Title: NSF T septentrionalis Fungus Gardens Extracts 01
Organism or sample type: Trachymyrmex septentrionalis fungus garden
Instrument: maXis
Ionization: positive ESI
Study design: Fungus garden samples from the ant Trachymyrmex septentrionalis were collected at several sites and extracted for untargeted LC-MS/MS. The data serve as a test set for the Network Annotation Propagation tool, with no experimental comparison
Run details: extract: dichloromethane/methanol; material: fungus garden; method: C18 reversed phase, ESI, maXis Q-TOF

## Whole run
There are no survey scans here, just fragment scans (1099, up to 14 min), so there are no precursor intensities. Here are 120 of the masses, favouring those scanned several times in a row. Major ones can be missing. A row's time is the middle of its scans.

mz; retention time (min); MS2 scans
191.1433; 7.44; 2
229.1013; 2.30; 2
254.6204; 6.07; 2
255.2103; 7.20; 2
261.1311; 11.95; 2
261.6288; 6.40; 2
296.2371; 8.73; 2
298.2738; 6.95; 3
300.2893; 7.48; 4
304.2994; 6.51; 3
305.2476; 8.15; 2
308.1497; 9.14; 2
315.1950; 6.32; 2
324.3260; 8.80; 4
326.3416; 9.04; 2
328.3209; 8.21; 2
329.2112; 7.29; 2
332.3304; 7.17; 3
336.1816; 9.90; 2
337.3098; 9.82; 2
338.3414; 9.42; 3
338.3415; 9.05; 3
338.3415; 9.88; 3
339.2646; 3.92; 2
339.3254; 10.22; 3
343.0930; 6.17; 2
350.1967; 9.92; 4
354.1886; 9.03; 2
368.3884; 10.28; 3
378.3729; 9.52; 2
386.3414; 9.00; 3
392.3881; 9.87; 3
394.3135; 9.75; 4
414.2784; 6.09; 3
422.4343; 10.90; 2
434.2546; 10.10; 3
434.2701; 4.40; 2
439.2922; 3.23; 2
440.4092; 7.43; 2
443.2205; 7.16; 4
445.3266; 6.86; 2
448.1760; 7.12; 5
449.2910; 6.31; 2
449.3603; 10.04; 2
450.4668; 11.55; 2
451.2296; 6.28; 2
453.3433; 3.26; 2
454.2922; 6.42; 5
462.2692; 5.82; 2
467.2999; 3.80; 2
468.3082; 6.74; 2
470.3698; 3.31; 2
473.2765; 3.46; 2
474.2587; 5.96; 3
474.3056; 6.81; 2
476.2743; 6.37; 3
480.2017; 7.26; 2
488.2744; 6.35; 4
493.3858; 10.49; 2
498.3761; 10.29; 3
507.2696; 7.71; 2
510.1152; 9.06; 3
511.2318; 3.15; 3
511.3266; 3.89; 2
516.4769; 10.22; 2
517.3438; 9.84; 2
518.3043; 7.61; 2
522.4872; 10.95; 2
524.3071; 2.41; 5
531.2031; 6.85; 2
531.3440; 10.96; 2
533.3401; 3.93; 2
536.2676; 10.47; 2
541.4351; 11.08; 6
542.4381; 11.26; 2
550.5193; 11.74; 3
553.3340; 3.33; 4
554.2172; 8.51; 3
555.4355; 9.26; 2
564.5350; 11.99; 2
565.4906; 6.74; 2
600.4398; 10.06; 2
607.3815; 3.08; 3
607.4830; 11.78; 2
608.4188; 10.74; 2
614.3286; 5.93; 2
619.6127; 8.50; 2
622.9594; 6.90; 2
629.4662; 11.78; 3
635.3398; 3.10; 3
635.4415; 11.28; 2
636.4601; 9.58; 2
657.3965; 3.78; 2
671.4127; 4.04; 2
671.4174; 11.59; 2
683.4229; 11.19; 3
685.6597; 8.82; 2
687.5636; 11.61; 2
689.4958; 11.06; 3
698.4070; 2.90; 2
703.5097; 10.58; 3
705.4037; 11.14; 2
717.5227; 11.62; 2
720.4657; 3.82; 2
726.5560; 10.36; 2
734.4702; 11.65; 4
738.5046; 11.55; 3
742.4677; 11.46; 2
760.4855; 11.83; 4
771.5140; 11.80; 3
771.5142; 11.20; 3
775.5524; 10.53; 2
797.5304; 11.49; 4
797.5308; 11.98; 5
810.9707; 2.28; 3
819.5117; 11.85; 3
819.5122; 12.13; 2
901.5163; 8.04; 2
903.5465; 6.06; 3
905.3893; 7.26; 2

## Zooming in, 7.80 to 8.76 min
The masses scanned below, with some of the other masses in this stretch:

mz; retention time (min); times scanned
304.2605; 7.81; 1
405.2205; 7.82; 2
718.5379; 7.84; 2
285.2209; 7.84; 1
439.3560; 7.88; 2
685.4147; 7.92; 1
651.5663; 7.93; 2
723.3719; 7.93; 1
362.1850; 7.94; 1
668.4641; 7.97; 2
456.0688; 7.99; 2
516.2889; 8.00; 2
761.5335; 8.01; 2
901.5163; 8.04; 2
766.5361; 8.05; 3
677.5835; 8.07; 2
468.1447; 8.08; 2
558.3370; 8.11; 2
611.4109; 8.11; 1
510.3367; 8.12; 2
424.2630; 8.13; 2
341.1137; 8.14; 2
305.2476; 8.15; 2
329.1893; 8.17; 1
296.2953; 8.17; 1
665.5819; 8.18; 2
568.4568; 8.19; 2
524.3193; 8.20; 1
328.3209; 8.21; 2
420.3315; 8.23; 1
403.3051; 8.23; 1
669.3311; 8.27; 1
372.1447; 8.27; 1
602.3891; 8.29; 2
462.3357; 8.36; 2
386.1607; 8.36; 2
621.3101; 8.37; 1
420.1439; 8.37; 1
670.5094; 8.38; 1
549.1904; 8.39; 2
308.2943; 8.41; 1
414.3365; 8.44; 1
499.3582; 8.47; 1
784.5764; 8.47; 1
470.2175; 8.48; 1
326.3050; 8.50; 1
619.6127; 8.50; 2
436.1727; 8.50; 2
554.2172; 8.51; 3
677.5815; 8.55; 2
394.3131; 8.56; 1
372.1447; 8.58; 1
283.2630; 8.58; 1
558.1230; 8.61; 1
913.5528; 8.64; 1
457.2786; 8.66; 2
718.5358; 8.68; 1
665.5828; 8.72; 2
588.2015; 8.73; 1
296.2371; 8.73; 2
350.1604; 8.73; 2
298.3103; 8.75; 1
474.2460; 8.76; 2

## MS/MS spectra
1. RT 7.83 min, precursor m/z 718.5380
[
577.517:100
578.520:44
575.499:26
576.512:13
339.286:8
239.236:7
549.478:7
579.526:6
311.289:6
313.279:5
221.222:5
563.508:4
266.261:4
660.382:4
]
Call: Fragments are those of a phosphatidylethanolamine. Mass fits PE 34:1, C39H76NO8P, as [M+H]+. Only the total of carbons and double bonds is known.
Assigned peaks: 239.236 = C16H31O+; 576.512 = C33H71NO4P+; 577.517 = C37H69O4+

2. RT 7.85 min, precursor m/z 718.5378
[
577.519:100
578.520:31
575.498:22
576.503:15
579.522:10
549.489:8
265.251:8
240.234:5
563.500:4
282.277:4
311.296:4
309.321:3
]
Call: Lipid: PE 34:1 (C39H76NO8P, [M+H]+).
Assigned peaks: 549.489 = C35H65O4+; 563.500 = C36H67O4+; 577.519 = C37H69O4+

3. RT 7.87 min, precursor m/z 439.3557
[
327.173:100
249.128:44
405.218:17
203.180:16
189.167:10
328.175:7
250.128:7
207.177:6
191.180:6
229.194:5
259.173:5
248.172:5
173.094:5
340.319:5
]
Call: Composition C30H47O2+; not identified further. This scan alone may not settle the call. Much of the strong signal is not assigned to this ion.

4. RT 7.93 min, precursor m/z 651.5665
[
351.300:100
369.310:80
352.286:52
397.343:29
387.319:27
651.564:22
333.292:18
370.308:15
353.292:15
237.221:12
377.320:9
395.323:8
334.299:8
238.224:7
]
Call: C39H75N2O5+; most likely C39H74N2O5 as [M+H]+. No structure assigned. Class: Carboxylic acids and derivatives.
Ranked candidates for C39H74N2O5 [M+H]+: CCCCCCCCC=CCCCCCCCC(=O)OC(CCCCCCCCCCCCC)CC(=O)NC(CCCN)C(=O)O (in silico), p=0.08; CCCCCCCCC=CCCCCCCCC(=O)OC(CCCCCCCC)CCCCCCC(=O)NC(CCCN)C(=O)O, p=0.07; none of these, p=0.85
Assigned peaks: 237.221 = C16H29O+; 351.300 = C21H39N2O2+; 352.286 = C24H36N2+•; 369.310 = C21H41N2O3+; 397.343 = C23H45N2O3+; 651.564 = precursor

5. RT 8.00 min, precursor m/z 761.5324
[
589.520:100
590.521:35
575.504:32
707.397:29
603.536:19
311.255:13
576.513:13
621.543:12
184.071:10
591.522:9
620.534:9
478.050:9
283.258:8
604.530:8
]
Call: C41H78O10P+; most likely C41H77O10P as [M+H]+. No structure assigned.
Assigned peaks: 575.504 = C37H67O4+; 576.513 = C37H68O4+•; 589.520 = C38H69O4+; 603.536 = C39H71O4+; 621.543 = C39H73O5+

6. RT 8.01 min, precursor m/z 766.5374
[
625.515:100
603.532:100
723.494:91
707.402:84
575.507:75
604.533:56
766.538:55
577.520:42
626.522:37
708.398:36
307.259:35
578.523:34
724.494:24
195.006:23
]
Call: Best ion formula, uncertain: C43H77NO8P+.

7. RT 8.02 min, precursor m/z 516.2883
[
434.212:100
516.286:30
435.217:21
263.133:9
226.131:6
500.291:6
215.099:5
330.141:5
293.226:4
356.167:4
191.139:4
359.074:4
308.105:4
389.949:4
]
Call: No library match. Candidate ion formulas, none certain: C28H42N3O4S+, score 0.13.

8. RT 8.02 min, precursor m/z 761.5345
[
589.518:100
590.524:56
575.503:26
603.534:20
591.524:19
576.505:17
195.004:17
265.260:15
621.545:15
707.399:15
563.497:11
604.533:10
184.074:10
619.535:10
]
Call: Best ion formula, uncertain: C41H78O10P+. This scan alone may not settle the call.
Assigned peaks: 195.004 = C5H8O6P+; 575.503 = C37H67O4+; 589.518 = C38H69O4+; 590.524 = C38H70O4+•; 603.534 = C39H71O4+; 621.545 = C39H73O5+

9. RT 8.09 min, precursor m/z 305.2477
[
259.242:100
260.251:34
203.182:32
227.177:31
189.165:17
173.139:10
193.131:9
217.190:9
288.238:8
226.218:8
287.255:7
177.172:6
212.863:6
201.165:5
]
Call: C20H33O2+; most likely C20H32O2 as [M+H]+. No structure assigned.
Ranked candidates for C20H32O2 [M+H]+: 8(14)-Abietenic acid, CC(C)C1C=C2CCC3C(C)(C(=O)O)CCCC3(C)C2CC1, p=0.35; 8-Abietenic acid, CC(C)C1CCC2=C(CCC3C(C)(C(=O)O)CCCC23C)C1, p=0.06; CC(C)C1CCC2C(=CCC3C(C)(C(=O)O)CCCC23C)C1, p=0.03; none of these, p=0.56
Assigned peaks: 189.165 = C14H21+; 201.165 = C15H21+; 259.242 = C19H31+

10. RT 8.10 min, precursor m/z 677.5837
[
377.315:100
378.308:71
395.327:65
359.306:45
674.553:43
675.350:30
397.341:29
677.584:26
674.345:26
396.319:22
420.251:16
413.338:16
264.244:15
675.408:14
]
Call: Tentatively CCCCCC=CCC=CCCCCCCCCCC(=O)OC(CCCCCCCC)CCCCCCC(=O)NC(CCCN)C(=O)O or a related isomer (C41H76N2O5, [M+H]+). This scan alone may not settle the call.
Ranked candidates for C41H76N2O5 [M+H]+: CCCCCC=CCC=CCCCCCCCCCC(=O)OC(CCCCCCCC)CCCCCCC(=O)NC(CCCN)C(=O)O, p=0.22; CCCCCC=CCC=CCCCCCCCCCC(=O)OC(CCCCCCC)CCCCCCCC(=O)NC(CCCN)C(=O)O (in silico), p=0.03; none of these, p=0.75
Assigned peaks: 359.306 = C23H39N2O+; 377.315 = C23H41N2O2+; 395.327 = C23H43N2O3+; 397.341 = C23H45N2O3+; 413.338 = C23H45N2O4+; 677.584 = precursor

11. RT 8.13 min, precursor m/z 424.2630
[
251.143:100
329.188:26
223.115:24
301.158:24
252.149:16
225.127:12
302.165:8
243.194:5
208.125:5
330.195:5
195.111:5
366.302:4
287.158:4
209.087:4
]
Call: C30H34NO+; most likely C30H30O as [M+NH4]+. No structure assigned.
Ranked candidates for C30H30O [M+NH4]+: 2,4,6-tris(1-phenylethyl)phenol, CC(c1ccccc1)c1cc(C(C)c2ccccc2)c(O)c(C(C)c2ccccc2)c1, p=0.29; 2,3,6-tris(1-phenylethyl)phenol, CC(c1ccccc1)c1ccc(C(C)c2ccccc2)c(C(C)c2ccccc2)c1O, p=0.08; 2,4,5-tris(1-phenylethyl)phenol, CC(c1ccccc1)c1cc(C(C)c2ccccc2)c(C(C)c2ccccc2)cc1O, p=0.07; none of these, p=0.56
Assigned peaks: 225.127 = C16H17O+; 251.143 = C18H19O+; 301.158 = C22H21O+; 329.188 = C24H25O+

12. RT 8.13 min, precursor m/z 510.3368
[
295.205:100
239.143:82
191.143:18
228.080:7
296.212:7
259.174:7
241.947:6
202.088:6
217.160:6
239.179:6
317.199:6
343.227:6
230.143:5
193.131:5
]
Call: C35H44NO2+; most likely C35H40O2 as [M+NH4]+. No structure assigned.
Assigned peaks: 191.143 = C13H19O+; 228.080 = C17H10N+; 239.143 = C17H19O+; 239.179 = C18H23+; 295.205 = C21H27O+

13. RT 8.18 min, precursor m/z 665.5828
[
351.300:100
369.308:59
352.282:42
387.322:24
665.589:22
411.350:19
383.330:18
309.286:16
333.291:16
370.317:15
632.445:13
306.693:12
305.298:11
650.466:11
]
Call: Composition C40H77N2O5+; not identified further.

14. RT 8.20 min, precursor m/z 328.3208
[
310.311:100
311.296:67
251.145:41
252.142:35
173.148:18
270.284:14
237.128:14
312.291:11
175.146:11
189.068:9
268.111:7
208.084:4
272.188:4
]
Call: Composition C20H42NO2+; not identified further.
Assigned peaks: 310.311 = C20H40NO+; 311.296 = C20H39O2+

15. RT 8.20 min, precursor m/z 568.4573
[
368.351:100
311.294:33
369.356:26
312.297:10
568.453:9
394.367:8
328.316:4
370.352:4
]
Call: Best ion formula, uncertain: C33H62NO6+. This scan alone may not settle the call.
Assigned peaks: 311.294 = C20H39O2+; 368.351 = C23H46NO2+; 394.367 = C25H48NO2+; 568.453 = precursor

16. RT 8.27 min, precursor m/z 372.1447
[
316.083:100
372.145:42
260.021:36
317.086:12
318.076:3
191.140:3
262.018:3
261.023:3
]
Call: C21H26NOS2+; most likely C21H25NOS2 as [M+H]+. No structure assigned.
Ranked candidates for C21H25NOS2 [M+H]+: CC(C)(C)c1cc(Sc2nc3ccccc3s2)cc(C(C)(C)C)c1O (in silico), p=0.19; CC(C)(C)c1cc(Sc2nc3ccccc3s2)c(O)c(C(C)(C)C)c1 (in silico), p=0.04; none of these, p=0.77
Assigned peaks: 260.021 = C13H10NOS2+; 316.083 = C17H18NOS2+; 372.145 = precursor

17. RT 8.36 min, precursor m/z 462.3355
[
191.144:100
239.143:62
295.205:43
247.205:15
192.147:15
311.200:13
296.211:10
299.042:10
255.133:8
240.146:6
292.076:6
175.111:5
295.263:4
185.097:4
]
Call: C31H44NO2+; most likely C31H40O2 as [M+NH4]+. No structure assigned. This scan alone may not settle the call.
Assigned peaks: 175.111 = C12H15O+; 239.143 = C17H19O+; 247.205 = C17H27O+; 295.205 = C21H27O+; 295.263 = C19H35O2+; 311.200 = C21H27O2+

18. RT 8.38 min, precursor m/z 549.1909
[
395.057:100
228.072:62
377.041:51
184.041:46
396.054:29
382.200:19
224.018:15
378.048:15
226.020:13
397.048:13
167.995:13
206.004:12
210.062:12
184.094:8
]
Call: Best ion formula, uncertain: C27H37N2O4S3+.

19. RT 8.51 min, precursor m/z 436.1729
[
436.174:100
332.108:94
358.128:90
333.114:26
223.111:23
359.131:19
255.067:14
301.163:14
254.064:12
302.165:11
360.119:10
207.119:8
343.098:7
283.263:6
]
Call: Best ion formula, uncertain: C29H26NOS+.

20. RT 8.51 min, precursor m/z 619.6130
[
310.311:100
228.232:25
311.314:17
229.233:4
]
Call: Best ion formula, uncertain: C40H79N2O2+.
Assigned peaks: 228.232 = C14H30NO+; 310.311 = C20H40NO+

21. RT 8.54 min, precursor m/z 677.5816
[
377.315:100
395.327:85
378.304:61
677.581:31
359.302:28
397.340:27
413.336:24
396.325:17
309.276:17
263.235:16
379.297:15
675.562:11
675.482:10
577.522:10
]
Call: Tentatively CCCCCCCCC=CCCCCCCCC(=O)OC(C=CCCCCCCCC)CCCCCCC(=O)NC(CCCN)C(=O)O or a related isomer (C41H76N2O5, [M+H]+).
Ranked candidates for C41H76N2O5 [M+H]+: CCCCCCCCC=CCCCCCCCC(=O)OC(C=CCCCCCCCC)CCCCCCC(=O)NC(CCCN)C(=O)O, p=0.24; none of these, p=0.76
Assigned peaks: 377.315 = C23H41N2O2+; 379.297 = C22H39N2O3+; 395.327 = C23H43N2O3+; 397.340 = C23H45N2O3+; 413.336 = C23H45N2O4+; 577.522 = C40H67NO+•; 677.581 = precursor

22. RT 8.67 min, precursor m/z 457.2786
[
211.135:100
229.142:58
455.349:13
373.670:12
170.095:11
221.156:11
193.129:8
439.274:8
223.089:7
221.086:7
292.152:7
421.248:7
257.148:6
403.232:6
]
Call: Best ion formula, uncertain: C24H41O8+.

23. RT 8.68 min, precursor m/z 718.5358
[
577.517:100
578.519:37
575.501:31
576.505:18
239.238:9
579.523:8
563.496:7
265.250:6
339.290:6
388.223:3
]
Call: Level 3: PE 34:1 | C39H76NO8P | [M+H]+. Sum composition; the individual chains are not resolved.
Assigned peaks: 239.238 = C16H31O+; 339.290 = C21H39O3+; 575.501 = C37H67O4+; 577.517 = C37H69O4+

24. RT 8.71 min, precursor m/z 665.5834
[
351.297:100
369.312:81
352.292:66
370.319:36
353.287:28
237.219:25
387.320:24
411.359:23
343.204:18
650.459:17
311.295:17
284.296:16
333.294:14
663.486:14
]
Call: Composition C40H77N2O5+; not identified further. This scan alone may not settle the call.

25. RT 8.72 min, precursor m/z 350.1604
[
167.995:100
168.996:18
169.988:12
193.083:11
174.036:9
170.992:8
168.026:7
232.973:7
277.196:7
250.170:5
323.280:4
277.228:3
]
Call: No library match. Candidate ion formulas, none certain: C10H30N3O6P2+, score 0.13.

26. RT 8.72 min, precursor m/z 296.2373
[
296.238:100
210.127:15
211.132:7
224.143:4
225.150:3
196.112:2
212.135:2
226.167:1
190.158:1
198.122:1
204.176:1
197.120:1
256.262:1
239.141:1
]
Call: Composition C21H30N+; not identified further.
Assigned peaks: 190.158 = C13H20N+; 196.112 = C14H14N+; 210.127 = C15H16N+; 224.143 = C16H18N+; 225.150 = C16H19N+•; 296.238 = precursor

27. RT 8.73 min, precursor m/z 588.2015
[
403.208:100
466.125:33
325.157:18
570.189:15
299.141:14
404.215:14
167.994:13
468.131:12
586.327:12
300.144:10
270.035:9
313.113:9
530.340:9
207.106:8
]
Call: C26H28F2N7O7+ fits the precursor's mass; [M+H]+ of C26H27F2N7O7. Structure not assigned.
Assigned peaks: 167.994 = C3H3FNO6+; 466.125 = C21H17FN7O5+; 570.189 = C26H26F2N7O6+

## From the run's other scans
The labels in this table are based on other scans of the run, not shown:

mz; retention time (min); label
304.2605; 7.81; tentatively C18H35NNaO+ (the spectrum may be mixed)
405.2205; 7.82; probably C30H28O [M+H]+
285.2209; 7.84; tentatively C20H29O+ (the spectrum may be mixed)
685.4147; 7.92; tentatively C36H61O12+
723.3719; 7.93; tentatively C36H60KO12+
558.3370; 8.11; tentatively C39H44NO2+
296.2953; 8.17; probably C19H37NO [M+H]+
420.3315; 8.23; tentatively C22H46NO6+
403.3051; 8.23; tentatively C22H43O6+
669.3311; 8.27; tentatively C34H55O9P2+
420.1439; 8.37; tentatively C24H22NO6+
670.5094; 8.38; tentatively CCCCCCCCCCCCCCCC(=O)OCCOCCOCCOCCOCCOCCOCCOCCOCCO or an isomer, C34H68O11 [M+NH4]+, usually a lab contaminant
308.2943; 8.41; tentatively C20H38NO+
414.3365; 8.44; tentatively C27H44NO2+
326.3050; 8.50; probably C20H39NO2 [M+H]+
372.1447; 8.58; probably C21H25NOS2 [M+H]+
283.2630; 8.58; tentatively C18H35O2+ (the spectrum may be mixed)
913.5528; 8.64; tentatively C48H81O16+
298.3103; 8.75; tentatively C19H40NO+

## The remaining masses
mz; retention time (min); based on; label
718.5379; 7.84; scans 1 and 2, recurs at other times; PE 34:1, C39H76NO8P [M+H]+ (perhaps background, or a peak's tail)
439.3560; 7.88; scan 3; probably C30H47O2+ (the spectrum may be mixed)
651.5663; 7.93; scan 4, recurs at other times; probably C39H74N2O5 [M+H]+ (perhaps background, or a peak's tail)
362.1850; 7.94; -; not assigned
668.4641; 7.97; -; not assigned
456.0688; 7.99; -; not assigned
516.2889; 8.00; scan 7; not assigned
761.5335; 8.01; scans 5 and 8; probably C41H77O10P [M+H]+
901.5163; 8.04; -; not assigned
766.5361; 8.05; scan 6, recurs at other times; tentatively C43H77NO8P+ (perhaps background, or a peak's tail)
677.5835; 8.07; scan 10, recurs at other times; tentatively CCCCCC=CCC=CCCCCCCCCCC(=O)OC(CCCCCCCC)CCCCCCC(=O)NC(CCCN)C(=O)O or an isomer, C41H76N2O5 [M+H]+ (perhaps background, or a peak's tail)
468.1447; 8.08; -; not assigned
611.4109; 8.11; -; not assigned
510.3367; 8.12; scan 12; probably C35H40O2 [M+NH4]+
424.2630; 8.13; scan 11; probably C30H30O [M+NH4]+
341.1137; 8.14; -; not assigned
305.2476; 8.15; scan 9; probably C20H32O2 [M+H]+
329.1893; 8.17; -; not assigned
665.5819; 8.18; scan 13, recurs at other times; probably C40H77N2O5+ (perhaps background, or a peak's tail)
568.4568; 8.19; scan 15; tentatively C33H62NO6+
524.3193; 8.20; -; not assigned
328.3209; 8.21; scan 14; C20H42NO2+
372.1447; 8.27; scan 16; probably C21H25NOS2 [M+H]+
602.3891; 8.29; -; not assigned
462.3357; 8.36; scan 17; probably C31H40O2 [M+NH4]+
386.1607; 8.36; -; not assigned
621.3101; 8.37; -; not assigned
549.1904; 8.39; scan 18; tentatively C27H37N2O4S3+
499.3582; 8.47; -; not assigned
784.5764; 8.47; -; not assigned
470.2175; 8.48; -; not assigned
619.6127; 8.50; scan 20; tentatively C40H79N2O2+
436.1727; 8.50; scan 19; tentatively C29H26NOS+
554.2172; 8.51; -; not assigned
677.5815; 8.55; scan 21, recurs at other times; tentatively CCCCCCCCC=CCCCCCCCC(=O)OC(C=CCCCCCCCC)CCCCCCC(=O)NC(CCCN)C(=O)O or an isomer, C41H76N2O5 [M+H]+ (perhaps background, or a peak's tail)
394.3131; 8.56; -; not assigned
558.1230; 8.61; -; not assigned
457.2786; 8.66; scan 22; tentatively C24H41O8+
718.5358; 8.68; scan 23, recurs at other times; PE 34:1, C39H76NO8P [M+H]+ (perhaps background, or a peak's tail)
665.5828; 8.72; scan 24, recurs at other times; probably C40H77N2O5+ (perhaps background, or a peak's tail)
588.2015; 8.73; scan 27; probably C26H27F2N7O7 [M+H]+
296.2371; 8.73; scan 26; C21H30N+
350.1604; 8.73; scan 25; not assigned
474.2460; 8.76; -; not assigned